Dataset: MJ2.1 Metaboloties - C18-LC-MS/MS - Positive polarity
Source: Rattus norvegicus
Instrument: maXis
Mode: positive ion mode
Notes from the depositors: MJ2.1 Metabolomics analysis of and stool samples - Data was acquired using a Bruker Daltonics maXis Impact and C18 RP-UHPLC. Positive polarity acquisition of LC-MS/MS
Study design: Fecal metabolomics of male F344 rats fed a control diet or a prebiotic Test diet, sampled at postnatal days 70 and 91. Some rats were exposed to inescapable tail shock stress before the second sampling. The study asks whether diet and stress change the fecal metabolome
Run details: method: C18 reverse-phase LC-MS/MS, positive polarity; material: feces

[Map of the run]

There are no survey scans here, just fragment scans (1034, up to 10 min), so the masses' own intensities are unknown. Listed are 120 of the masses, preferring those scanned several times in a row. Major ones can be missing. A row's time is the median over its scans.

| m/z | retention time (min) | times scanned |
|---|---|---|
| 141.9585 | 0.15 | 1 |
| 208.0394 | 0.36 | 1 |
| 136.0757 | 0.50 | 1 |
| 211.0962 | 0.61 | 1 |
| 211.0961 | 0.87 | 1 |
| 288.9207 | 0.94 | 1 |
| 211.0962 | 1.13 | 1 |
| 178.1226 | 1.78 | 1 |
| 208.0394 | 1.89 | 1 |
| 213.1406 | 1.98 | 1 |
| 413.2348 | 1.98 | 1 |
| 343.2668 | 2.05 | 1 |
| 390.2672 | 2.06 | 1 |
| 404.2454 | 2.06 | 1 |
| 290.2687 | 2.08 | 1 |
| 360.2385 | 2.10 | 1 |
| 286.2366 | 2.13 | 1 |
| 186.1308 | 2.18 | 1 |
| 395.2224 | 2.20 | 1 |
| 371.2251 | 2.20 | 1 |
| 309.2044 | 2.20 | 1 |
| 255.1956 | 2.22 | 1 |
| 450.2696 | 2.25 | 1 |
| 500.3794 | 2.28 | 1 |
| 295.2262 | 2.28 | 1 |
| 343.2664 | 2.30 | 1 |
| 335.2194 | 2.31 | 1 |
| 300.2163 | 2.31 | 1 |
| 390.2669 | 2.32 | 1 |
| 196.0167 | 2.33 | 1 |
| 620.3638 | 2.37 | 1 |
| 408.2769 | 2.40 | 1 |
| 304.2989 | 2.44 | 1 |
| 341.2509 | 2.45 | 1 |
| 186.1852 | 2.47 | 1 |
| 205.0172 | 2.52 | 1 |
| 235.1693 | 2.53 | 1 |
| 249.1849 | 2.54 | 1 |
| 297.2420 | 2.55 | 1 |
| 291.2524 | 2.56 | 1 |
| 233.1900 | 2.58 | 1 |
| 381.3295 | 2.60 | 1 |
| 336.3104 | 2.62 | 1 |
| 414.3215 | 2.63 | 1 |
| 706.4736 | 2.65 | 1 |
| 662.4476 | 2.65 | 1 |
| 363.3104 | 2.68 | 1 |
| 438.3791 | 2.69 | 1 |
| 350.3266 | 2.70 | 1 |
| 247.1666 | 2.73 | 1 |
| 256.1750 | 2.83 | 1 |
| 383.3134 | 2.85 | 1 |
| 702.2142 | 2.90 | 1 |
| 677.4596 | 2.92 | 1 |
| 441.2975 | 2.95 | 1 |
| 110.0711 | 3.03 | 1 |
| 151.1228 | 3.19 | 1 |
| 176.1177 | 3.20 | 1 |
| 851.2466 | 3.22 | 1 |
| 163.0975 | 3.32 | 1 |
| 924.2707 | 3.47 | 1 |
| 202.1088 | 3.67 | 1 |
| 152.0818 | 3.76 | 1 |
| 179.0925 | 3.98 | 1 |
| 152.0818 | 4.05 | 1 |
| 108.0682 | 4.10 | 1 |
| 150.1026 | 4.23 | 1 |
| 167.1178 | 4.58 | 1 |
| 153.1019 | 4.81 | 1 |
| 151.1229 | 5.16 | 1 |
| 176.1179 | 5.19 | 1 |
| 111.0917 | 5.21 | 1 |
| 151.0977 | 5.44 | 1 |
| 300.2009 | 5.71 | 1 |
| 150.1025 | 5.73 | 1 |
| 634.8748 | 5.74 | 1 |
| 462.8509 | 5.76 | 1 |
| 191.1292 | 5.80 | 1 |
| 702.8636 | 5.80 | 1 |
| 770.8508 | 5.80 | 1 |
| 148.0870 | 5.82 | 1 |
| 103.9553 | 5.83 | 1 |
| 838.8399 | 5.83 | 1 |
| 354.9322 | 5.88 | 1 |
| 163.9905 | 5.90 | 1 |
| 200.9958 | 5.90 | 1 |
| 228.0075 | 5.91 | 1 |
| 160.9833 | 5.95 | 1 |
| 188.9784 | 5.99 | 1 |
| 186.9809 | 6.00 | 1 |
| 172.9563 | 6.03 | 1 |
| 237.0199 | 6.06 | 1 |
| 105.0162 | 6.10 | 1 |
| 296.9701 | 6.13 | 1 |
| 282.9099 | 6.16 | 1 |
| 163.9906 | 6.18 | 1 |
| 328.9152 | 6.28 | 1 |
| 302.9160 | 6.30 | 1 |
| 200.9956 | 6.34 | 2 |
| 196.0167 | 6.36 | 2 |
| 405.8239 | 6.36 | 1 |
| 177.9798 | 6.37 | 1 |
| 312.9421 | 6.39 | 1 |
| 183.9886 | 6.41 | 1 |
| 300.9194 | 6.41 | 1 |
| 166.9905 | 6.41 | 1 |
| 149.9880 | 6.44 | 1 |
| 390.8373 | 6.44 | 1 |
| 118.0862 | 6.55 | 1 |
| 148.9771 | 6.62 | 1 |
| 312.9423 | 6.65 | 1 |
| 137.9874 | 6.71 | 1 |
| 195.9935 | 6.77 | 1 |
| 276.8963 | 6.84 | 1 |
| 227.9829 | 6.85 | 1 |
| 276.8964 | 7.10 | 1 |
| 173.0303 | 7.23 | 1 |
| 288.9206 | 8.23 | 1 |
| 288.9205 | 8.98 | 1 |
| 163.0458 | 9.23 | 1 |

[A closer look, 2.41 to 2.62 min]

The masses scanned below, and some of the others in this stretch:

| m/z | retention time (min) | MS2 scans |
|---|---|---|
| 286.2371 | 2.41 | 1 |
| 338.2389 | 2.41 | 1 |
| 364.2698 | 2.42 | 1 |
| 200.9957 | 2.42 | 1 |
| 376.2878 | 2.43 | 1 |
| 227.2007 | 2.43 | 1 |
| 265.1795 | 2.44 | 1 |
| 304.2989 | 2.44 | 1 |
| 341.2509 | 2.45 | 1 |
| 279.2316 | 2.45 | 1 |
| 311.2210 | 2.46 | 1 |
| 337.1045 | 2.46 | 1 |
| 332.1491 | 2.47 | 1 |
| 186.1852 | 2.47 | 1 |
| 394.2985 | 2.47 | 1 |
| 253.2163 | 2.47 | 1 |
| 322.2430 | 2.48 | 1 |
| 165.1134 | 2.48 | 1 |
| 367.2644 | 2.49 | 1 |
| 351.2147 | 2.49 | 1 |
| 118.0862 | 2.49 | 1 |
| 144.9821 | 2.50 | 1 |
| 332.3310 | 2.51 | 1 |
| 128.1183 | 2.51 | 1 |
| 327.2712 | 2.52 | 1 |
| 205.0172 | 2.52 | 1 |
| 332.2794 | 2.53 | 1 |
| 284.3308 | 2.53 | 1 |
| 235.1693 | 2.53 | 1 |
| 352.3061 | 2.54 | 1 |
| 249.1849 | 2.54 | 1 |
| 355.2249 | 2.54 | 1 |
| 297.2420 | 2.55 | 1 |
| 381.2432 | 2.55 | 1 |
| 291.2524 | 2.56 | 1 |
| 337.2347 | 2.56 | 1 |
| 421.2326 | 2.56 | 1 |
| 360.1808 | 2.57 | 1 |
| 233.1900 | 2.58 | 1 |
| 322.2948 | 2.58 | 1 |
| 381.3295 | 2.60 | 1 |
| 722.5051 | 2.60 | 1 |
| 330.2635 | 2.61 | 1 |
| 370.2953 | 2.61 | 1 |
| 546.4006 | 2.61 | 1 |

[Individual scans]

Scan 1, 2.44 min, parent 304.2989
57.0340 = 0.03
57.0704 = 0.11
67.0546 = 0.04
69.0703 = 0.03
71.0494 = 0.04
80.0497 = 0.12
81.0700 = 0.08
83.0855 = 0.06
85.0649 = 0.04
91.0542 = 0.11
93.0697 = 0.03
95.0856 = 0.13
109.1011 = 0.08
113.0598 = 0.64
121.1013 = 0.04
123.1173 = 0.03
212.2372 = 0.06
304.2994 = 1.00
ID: Ion formula probably C21H38N+. This spectrum alone may not be enough to confirm it.
Annotated peaks:
- 57.0704 C4H9+
- 67.0546 C5H7+
- 69.0703 C5H9+
- 80.0497 C5H6N+
- 81.0700 C6H9+
- 83.0855 C6H11+
- 91.0542 C7H7+
- 93.0697 C7H9+
- 95.0856 C7H11+
- 109.1011 C8H13+
- 121.1013 C9H13+
- 123.1173 C9H15+
- 212.2372 C14H30N+ (C7H8 lost)
- 304.2994 C21H38N+ precursor

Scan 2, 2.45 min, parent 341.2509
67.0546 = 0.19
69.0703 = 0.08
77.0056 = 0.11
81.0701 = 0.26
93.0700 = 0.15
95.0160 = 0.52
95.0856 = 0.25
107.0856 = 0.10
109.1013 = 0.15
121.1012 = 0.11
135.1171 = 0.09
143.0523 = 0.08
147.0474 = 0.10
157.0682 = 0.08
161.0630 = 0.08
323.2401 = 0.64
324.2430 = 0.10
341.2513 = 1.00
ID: The ion is best explained as C20H37O2S+.
Annotated peaks:
- 67.0546 C5H7+
- 69.0703 C5H9+
- 77.0056 C2H5OS+
- 81.0701 C6H9+
- 93.0700 C7H9+
- 95.0160 C2H7O2S+
- 95.0856 C7H11+
- 107.0856 C8H11+
- 109.1013 C8H13+
- 121.1012 C9H13+
- 135.1171 C10H15+
- 143.0523 C7H11OS+
- 147.0474 C6H11O2S+
- 157.0682 C8H13OS+
- 161.0630 C7H13O2S+
- 323.2401 C20H35OS+ (H2O lost)
- 341.2513 C20H37O2S+ precursor

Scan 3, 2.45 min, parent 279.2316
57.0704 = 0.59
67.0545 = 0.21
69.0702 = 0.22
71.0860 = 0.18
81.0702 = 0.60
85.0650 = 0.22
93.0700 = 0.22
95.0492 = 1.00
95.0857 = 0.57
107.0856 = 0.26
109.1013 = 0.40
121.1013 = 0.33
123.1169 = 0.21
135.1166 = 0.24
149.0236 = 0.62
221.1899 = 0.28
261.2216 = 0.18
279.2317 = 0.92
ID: Ion formula C18H31O2+; adduct and structure open.
Annotated peaks:
- 57.0704 C4H9+
- 67.0545 C5H7+
- 69.0702 C5H9+
- 71.0860 C5H11+
- 81.0702 C6H9+
- 85.0650 C5H9O+
- 93.0700 C7H9+
- 95.0492 C6H7O+
- 95.0857 C7H11+
- 107.0856 C8H11+
- 109.1013 C8H13+
- 121.1013 C9H13+
- 123.1169 C9H15+
- 135.1166 C10H15+
- 221.1899 C15H25O+ (C3H6O lost)
- 261.2216 C18H29O+ (H2O lost)
- 279.2317 C18H31O2+ precursor

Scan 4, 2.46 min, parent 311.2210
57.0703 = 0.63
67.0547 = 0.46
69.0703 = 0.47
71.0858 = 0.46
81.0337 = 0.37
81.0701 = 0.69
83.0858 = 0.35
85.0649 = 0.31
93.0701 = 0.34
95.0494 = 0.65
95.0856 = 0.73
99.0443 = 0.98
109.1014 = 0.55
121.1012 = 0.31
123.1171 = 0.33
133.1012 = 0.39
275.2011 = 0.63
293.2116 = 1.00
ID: Level 3: related to the [M+H-2H2O]+ ion of 8-hydroxy-8-(3-octyloxiran-2-yl)octanoic acid, CCCCCCCCC1OC1C(O)CCCCCCC(=O)O, with +O2 (+31.9898 Da). Ion formula C18H31O4+. The link is tentative.
Annotated peaks:
- 57.0703 C4H9+
- 67.0547 C5H7+
- 69.0703 C5H9+
- 71.0858 C5H11+
- 81.0701 C6H9+
- 83.0858 C6H11+
- 85.0649 C5H9O+
- 93.0701 C7H9+
- 95.0856 C7H11+
- 99.0443 C5H7O2+
- 109.1014 C8H13+
- 121.1012 C9H13+
- 123.1171 C9H15+
- 133.1012 C10H13+
- 275.2011 C18H27O2+ (2 H2O lost)
- 293.2116 C18H29O3+ (H2O lost)

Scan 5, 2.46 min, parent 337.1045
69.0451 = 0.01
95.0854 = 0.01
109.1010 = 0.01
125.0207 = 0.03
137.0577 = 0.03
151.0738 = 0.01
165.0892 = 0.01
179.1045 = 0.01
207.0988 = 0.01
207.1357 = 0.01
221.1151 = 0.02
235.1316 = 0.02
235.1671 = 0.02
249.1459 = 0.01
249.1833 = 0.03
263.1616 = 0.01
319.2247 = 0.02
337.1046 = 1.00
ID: Ion formula probably C18H18NaO5+.

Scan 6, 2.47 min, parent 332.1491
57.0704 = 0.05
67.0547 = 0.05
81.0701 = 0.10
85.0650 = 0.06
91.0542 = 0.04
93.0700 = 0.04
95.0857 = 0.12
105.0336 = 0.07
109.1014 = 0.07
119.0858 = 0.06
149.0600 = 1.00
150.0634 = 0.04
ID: Likely Diethylene glycol dibenzoate, O=C(OCCOCCOC(=O)c1ccccc1)c1ccccc1 or a close isomer (C18H18O5, [M+NH4]+).
Annotated peaks:
- 57.0704 C4H9+
- 67.0547 C5H7+
- 81.0701 C6H9+
- 85.0650 C5H9O+
- 91.0542 C7H7+
- 93.0700 C7H9+
- 95.0857 C7H11+
- 105.0336 C7H5O+
- 109.1014 C8H13+
- 119.0858 C9H11+
- 149.0600 C9H9O2+
Chance of each structure for C18H18O5 [M+NH4]+:
- Diethylene glycol dibenzoate, O=C(OCCOCCOC(=O)c1ccccc1)c1ccccc1: 0.33
- something else: 0.67

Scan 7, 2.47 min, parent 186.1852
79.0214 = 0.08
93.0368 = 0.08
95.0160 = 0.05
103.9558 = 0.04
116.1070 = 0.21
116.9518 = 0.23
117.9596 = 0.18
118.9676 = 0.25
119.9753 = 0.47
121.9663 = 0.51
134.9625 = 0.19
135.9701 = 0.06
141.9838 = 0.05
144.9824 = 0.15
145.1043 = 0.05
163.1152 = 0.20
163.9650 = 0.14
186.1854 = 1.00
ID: C11H24NO+; most likely C11H23NO as [M+H]+. No structure assigned. Some main peaks are unassigned, so the spectrum may be mixed.

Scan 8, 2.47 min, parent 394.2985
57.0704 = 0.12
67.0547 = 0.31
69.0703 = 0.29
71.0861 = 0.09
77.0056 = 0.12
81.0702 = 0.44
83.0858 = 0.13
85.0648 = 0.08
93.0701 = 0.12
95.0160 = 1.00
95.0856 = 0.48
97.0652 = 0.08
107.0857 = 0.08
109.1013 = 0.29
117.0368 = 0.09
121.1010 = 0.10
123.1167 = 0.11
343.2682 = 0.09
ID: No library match. Tentative formulas, best first: C20H44NO4S+, score 0.31. By mass alone: 123.1167 C9H15+, 121.1010 C9H13+, 109.1013 C8H13+, 107.0857 C8H11+, 97.0652 C6H9O+, 95.0856 C7H11+, 93.0701 C7H9+, 85.0648 C5H9O+, 83.0858 C6H11+, 81.0702 C6H9+, 71.0861 C5H11+, 69.0703 C5H9+, 67.0547 C5H7+, 57.0704 C4H9+.

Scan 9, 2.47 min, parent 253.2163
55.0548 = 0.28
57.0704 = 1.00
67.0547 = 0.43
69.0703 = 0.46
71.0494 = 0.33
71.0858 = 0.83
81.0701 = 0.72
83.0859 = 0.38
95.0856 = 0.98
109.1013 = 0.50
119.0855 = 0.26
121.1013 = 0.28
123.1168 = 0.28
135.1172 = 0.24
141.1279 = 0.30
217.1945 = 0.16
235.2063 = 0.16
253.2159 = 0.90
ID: Ion formula C16H29O2+; adduct and structure open.
Annotated peaks:
- 55.0548 C4H7+
- 57.0704 C4H9+
- 67.0547 C5H7+
- 69.0703 C5H9+
- 71.0494 C4H7O+
- 71.0858 C5H11+
- 81.0701 C6H9+
- 83.0859 C6H11+
- 95.0856 C7H11+
- 109.1013 C8H13+
- 119.0855 C9H11+
- 121.1013 C9H13+
- 123.1168 C9H15+
- 135.1172 C10H15+
- 141.1279 C9H17O+
- 217.1945 C16H25+ (2 H2O lost)
- 235.2063 C16H27O+ (H2O lost)
- 253.2159 C16H29O2+ precursor

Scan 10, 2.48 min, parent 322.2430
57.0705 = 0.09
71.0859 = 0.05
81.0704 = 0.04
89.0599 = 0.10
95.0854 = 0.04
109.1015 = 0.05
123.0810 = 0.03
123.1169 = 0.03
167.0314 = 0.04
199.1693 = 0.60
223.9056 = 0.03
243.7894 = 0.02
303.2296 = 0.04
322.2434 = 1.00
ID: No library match. Formula: undetermined. By mass alone: 109.1015 C8H13+, 95.0854 C7H11+, 89.0599 C4H9O2+, 81.0704 C6H9+, 71.0859 C5H11+, 57.0705 C4H9+. Often a marker: 89.0599 (polyethylene glycol unit); isomers are possible.

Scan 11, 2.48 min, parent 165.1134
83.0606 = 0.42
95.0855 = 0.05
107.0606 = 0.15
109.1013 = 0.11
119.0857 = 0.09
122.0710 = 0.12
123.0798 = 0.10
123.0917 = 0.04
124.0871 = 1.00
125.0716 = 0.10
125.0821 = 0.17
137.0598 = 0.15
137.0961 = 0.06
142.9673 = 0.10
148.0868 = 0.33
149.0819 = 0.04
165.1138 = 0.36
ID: Ion formula C8H13N4+; adduct and structure open.
Annotated peaks:
- 83.0606 C4H7N2+ (C4H6N2 lost)
- 107.0606 C6H7N2+ (C2H6N2 lost)
- 122.0710 C6H8N3+ (C2H5N lost)
- 123.0917 C7H11N2+ (CH2N2 lost)
- 124.0871 C6H10N3+ (C2H3N lost)
- 125.0821 C5H9N4+ (C3H4 lost)
- 148.0868 C8H10N3+ (NH3 lost)
- 149.0819 C7H9N4+ (CH4 lost)
- 165.1138 C8H13N4+ precursor

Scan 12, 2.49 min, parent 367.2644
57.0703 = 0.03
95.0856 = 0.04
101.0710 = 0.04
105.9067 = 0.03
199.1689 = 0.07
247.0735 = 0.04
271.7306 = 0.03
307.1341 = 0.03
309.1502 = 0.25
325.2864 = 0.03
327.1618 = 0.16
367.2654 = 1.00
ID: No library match. Formula: undetermined. By mass alone: 101.0710 C4H9N2O+, 95.0856 C7H11+, 57.0703 C4H9+.

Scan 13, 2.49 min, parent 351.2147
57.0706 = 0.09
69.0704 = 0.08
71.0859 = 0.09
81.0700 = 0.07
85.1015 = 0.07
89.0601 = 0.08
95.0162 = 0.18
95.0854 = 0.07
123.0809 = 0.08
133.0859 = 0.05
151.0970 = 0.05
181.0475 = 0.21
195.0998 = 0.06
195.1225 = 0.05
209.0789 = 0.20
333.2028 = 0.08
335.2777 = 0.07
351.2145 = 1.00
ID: Ion formula probably C20H31O5+. This spectrum alone may not be enough to confirm it.

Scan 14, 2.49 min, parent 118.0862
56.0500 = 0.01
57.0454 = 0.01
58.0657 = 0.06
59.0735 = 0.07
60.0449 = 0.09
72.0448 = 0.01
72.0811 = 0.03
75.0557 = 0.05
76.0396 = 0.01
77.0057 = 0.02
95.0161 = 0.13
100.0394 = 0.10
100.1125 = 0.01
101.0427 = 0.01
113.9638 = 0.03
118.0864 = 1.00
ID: Ion formula C5H12NO2+; adduct and structure open.

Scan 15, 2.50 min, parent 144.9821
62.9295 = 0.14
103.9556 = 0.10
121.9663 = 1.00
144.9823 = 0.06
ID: Reads as inorganic or metal-containing ion.

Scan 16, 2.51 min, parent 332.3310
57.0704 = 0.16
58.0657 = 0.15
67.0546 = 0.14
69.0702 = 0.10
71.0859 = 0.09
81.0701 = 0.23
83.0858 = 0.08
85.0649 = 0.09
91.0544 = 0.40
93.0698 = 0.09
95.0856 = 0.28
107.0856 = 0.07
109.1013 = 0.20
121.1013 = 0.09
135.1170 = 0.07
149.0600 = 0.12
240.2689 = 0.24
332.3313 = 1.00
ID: Ion formula probably C23H42N+.
Annotated peaks:
- 57.0704 C4H9+
- 58.0657 C3H8N+
- 67.0546 C5H7+
- 69.0702 C5H9+
- 71.0859 C5H11+
- 81.0701 C6H9+
- 83.0858 C6H11+
- 91.0544 C7H7+
- 93.0698 C7H9+
- 95.0856 C7H11+
- 107.0856 C8H11+
- 109.1013 C8H13+
- 121.1013 C9H13+
- 135.1170 C10H15+
- 240.2689 C16H34N+ (C7H8 lost)
- 332.3313 C23H42N+ precursor

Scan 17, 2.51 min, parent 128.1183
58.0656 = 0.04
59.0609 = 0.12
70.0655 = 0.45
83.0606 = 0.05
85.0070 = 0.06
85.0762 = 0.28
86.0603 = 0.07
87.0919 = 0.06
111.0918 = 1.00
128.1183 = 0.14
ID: Ion formula C6H14N3+; adduct and structure open.
Annotated peaks:
- 58.0656 C3H8N+ (C3H6N2 lost)
- 59.0609 C2H7N2+ (C4H7N lost)
- 70.0655 C4H8N+ (C2H6N2 lost)
- 83.0606 C4H7N2+ (C2H7N lost)
- 85.0762 C4H9N2+ (C2H5N lost)
- 87.0919 C4H11N2+ (C2H3N lost)
- 111.0918 C6H11N2+ (NH3 lost)
- 128.1183 C6H14N3+ precursor

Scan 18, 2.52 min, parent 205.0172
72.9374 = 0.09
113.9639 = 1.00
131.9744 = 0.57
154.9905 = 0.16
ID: Reads as inorganic or metal-containing ion.

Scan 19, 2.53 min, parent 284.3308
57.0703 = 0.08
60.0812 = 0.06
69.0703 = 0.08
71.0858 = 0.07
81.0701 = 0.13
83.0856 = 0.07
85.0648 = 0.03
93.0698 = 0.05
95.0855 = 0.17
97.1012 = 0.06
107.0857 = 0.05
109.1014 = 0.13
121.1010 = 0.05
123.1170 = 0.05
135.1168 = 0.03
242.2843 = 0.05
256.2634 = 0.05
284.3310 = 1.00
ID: Ion formula C19H42N+; adduct and structure open.

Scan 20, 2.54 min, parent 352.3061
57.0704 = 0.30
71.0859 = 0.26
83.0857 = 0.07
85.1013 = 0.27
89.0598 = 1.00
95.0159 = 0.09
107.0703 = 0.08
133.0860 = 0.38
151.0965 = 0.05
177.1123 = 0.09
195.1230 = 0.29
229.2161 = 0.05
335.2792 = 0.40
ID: C18H42NO5+; most likely C18H38O5 as [M+NH4]+. No structure assigned.
Annotated peaks:
- 57.0704 C4H9+
- 71.0859 C5H11+
- 83.0857 C6H11+
- 85.1013 C6H13+
- 107.0703 C4H11O3+
- 151.0965 C6H15O4+
- 195.1230 C8H19O5+
- 335.2792 C18H39O5+ (NH3 lost)
Chance of each structure for C18H38O5 [M+NH4]+:
- 2-[2-[2-(2-decoxyethoxy)ethoxy]ethoxy]ethanol, CCCCCCCCCCOCCOCCOCCOCCO: 0.37
- 2-[2-[2-[2-(8-methylnonoxy)ethoxy]ethoxy]ethoxy]ethanol, CC(C)CCCCCCCOCCOCCOCCOCCO: 0.05
- something else: 0.58

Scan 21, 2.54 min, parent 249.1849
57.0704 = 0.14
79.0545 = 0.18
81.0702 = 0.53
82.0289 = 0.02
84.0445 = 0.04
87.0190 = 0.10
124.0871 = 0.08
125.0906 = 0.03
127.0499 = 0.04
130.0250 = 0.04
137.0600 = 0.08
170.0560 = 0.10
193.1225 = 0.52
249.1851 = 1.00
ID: C16H25O2+; most likely C16H24O2 as [M+H]+. No structure assigned.
Annotated peaks:
- 57.0704 C4H9+
- 79.0545 C6H7+
- 81.0702 C6H9+
- 137.0600 C8H9O2+
- 193.1225 C12H17O2+ (C4H8 lost)
- 249.1851 C16H25O2+ precursor
Chance of each structure for C16H24O2 [M+H]+:
- 3',5'-Bis(tert-butyl)-4'-hydroxyacetophenone, CC(=O)c1cc(C(C)(C)C)c(O)c(C(C)(C)C)c1: 0.36
- something else: 0.64

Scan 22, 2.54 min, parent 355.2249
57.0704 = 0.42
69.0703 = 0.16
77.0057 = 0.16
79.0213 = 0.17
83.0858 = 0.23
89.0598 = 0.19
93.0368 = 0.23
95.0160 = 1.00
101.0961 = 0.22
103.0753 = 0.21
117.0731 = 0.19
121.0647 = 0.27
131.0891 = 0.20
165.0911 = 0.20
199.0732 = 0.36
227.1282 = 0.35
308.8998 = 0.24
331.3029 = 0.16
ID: Ion formula probably C23H31O3+. This spectrum alone may not be enough to confirm it. Some main peaks are unassigned, so the spectrum may be mixed.

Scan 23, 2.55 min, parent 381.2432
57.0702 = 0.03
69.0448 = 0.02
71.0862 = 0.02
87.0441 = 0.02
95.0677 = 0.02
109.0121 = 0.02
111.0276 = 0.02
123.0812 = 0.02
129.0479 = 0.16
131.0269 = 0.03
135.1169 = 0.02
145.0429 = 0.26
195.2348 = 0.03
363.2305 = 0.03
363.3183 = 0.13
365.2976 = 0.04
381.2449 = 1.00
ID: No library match. Formula: undetermined. By mass alone: 135.1169 C10H15+, 123.0812 C8H11O+, 87.0441 C4H7O2+, 71.0862 C5H11+, 69.0448 C3H5N2+, 57.0702 C4H9+.

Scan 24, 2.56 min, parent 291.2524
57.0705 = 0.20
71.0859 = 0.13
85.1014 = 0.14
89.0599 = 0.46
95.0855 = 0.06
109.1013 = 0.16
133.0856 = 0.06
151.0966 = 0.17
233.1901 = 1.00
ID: C16H35O4+; most likely C16H34O4 as [M+H]+. No structure assigned. Likely class: Organooxygen compounds.
Annotated peaks:
- 57.0705 C4H9+
- 71.0859 C5H11+
- 85.1014 C6H13+
- 95.0855 C7H11+
- 109.1013 C8H13+
- 151.0966 C6H15O4+
Chance of each structure for C16H34O4 [M+H]+:
- 2-[2-(2-decoxyethoxy)ethoxy]ethanol, CCCCCCCCCCOCCOCCOCCO: 0.44
- 2-[2-[2-(7-methylnonoxy)ethoxy]ethoxy]ethanol, CCC(C)CCCCCCOCCOCCOCCO: 0.03
- 2-[2-[2-(3-methylnonoxy)ethoxy]ethoxy]ethanol, CCCCCCC(C)CCOCCOCCOCCO: 0.03
- something else: 0.50

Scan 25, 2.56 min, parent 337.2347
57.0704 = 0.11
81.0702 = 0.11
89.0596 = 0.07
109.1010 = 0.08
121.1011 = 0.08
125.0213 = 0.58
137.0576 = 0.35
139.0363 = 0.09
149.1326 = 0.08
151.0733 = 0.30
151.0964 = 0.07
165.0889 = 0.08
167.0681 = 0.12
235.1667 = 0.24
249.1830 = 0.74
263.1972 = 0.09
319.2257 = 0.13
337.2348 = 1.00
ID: C18H34NaO4+; most likely C18H34O4 as [M+Na]+. No structure assigned. This ion alone may not settle the call.
Annotated peaks:
- 57.0704 C4H9+
- 81.0702 C6H9+
- 109.1010 C8H13+
- 121.1011 C9H13+
- 125.0213 C4H6NaO3+
- 137.0576 C6H10NaO2+
- 139.0363 C5H8NaO3+
- 149.1326 C11H17+
- 151.0733 C7H12NaO2+
- 151.0964 C6H15O4+
- 165.0889 C8H14NaO2+
- 167.0681 C7H12NaO3+
- 235.1667 C13H24NaO2+
- 249.1830 C14H26NaO2+ (C4H8O2 lost)
- 263.1972 C15H28NaO2+ (C3H6O2 lost)
- 319.2257 C18H32NaO3+ (H2O lost)
- 337.2348 C18H34NaO4+ precursor

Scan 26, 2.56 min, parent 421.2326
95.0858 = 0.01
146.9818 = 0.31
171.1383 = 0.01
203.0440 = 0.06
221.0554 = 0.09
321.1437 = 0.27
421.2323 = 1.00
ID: C18H39NaO7P+; most likely C18H39O7P as [M+Na]+. No structure assigned.
Annotated peaks:
- 95.0858 C7H11+
- 146.9818 C2H5NaO4P+
- 171.1383 C10H19O2+
- 203.0440 C6H13NaO4P+
- 221.0554 C6H15NaO5P+
- 321.1437 C12H27NaO6P+
- 421.2323 C18H39NaO7P+ precursor
Chance of each structure for C18H39O7P [M+Na]+:
- Tri(butoxyethyl)phosphate, CCCCOCCOP(=O)(OCCOCCCC)OCCOCCCC: 0.17
- something else: 0.83

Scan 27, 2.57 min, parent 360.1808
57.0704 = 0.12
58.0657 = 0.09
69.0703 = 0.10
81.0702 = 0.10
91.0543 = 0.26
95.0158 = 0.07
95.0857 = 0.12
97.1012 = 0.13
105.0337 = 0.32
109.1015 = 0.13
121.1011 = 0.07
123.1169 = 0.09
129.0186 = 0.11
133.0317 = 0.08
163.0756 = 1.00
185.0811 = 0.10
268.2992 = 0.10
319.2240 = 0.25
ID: Tentatively Di(propylene glycol) dibenzoate, CC(COCC(C)OC(=O)c1ccccc1)OC(=O)c1ccccc1 (C20H22O5, [M+NH4]+).
Annotated peaks:
- 57.0704 C4H9+
- 69.0703 C5H9+
- 81.0702 C6H9+
- 91.0543 C7H7+
- 95.0857 C7H11+
- 97.1012 C7H13+
- 105.0337 C7H5O+
- 109.1015 C8H13+
- 121.1011 C9H13+
- 123.1169 C9H15+
- 129.0186 C5H5O4+
- 163.0756 C10H11O2+
- 185.0811 C9H13O4+
Chance of each structure for C20H22O5 [M+NH4]+:
- Di(propylene glycol) dibenzoate, CC(COCC(C)OC(=O)c1ccccc1)OC(=O)c1ccccc1: 0.52
- 2-(2-benzoyloxypropoxy)propyl benzoate, CC(COC(=O)c1ccccc1)OCC(C)OC(=O)c1ccccc1: 0.16
- 2-(1-benzoyloxypropan-2-yloxy)propyl benzoate, CC(COC(=O)c1ccccc1)OC(C)COC(=O)c1ccccc1: 0.06
- 3-(3-benzoyloxypropoxy)propyl benzoate, O=C(OCCCOCCCOC(=O)c1ccccc1)c1ccccc1: 0.04
- 3-(2-benzoyloxypropoxy)propyl benzoate, CC(COCCCOC(=O)c1ccccc1)OC(=O)c1ccccc1: 0.04
- something else: 0.18

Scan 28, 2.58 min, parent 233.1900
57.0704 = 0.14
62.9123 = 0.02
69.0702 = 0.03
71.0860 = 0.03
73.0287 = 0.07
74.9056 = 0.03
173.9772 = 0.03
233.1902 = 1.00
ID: Ion formula probably C16H25O+.
Annotated peaks:
- 57.0704 C4H9+
- 69.0702 C5H9+
- 71.0860 C5H11+
- 233.1902 C16H25O+ precursor

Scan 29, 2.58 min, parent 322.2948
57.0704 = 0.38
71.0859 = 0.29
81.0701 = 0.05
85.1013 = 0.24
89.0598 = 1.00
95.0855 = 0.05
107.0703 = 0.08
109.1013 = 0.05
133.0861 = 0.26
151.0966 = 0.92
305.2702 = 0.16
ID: Likely 2-[2-(2-undecoxyethoxy)ethoxy]ethanol, CCCCCCCCCCCOCCOCCOCCO or a close isomer (C17H36O4, [M+NH4]+).
Annotated peaks:
- 57.0704 C4H9+
- 71.0859 C5H11+
- 81.0701 C6H9+
- 85.1013 C6H13+
- 95.0855 C7H11+
- 107.0703 C4H11O3+
- 109.1013 C8H13+
- 151.0966 C6H15O4+
- 305.2702 C17H37O4+ (NH3 lost)

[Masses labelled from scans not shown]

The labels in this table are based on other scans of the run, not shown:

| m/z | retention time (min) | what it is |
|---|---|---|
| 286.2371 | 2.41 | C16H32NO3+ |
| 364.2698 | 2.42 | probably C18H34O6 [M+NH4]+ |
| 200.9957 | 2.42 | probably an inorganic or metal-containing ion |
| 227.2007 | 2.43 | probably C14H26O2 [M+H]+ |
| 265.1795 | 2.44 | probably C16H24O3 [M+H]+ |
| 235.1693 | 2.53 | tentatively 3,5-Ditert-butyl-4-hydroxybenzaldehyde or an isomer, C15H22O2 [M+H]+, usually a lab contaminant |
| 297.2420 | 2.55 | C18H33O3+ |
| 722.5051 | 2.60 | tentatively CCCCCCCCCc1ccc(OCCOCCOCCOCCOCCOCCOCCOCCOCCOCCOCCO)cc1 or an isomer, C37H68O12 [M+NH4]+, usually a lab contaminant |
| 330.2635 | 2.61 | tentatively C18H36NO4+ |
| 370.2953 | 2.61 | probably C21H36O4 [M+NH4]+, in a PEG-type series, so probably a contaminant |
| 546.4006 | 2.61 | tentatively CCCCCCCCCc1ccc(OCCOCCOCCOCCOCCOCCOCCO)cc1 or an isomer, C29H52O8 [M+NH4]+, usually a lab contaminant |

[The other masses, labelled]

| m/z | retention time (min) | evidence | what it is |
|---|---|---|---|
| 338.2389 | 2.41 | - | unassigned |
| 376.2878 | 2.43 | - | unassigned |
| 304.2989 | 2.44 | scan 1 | tentatively C21H38N+ |
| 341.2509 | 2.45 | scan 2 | C20H37O2S+ |
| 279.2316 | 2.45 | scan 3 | C18H31O2+ |
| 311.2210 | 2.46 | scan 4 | C18H31O4+ |
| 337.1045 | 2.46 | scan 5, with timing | probably [M+Na]+ of the molecule that gives 332.1491 (likely Diethylene glycol dibenzoate or an isomer), usually a lab contaminant |
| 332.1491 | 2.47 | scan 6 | likely Diethylene glycol dibenzoate or an isomer, C18H18O5 [M+NH4]+, usually a lab contaminant |
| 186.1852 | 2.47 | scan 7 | probably C11H23NO [M+H]+ (the spectrum may be mixed) |
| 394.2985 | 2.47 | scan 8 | unassigned |
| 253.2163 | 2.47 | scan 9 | C16H29O2+ |
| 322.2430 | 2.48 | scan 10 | unassigned |
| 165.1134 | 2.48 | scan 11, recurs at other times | C8H13N4+ (perhaps background, or a peak's tail) |
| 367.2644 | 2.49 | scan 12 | unassigned |
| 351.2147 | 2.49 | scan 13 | tentatively C20H31O5+ |
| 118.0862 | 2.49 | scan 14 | probably C5H12NO2+ |
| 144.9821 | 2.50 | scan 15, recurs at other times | probably an inorganic or metal-containing ion (perhaps background, or a peak's tail) |
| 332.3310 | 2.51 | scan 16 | tentatively C23H42N+ |
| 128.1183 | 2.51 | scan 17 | C6H14N3+ |
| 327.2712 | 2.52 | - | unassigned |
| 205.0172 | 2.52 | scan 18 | probably an inorganic or metal-containing ion |
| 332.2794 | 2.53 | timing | probably [M+NH4]+ of the molecule that gives 337.2347 (C18H34O4) |
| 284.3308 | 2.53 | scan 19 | probably C19H42N+ |
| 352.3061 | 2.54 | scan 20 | probably C18H38O5 [M+NH4]+ |
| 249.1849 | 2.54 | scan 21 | probably C16H24O2 [M+H]+ |
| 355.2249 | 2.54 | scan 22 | tentatively C23H31O3+ (the spectrum may be mixed) |
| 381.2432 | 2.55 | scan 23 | unassigned |
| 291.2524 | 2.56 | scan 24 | probably C16H34O4 [M+H]+ |
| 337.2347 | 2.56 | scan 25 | probably C18H34O4 [M+Na]+ |
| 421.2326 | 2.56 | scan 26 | probably C18H39O7P [M+Na]+ |
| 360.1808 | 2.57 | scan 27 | tentatively Di(propylene glycol) dibenzoate, C20H22O5 [M+NH4]+, usually a lab contaminant |
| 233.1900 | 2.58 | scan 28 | tentatively C16H25O+ |
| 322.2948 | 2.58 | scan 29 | likely 2-[2-(2-undecoxyethoxy)ethoxy]ethanol or an isomer, C17H36O4 [M+NH4]+, usually a lab contaminant |
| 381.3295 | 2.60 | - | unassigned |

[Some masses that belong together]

- At 2.47 min, 2 masses probably come from one molecule, likely Diethylene glycol dibenzoate or an isomer (C18H18O5), usually a lab contaminant: 332.1491 [M+NH4]+ and 337.1045 [M+Na]+.
- At 2.56 min, 2 masses probably come from one molecule, C18H34O4: 337.2347 [M+Na]+ and 332.2794 [M+NH4]+.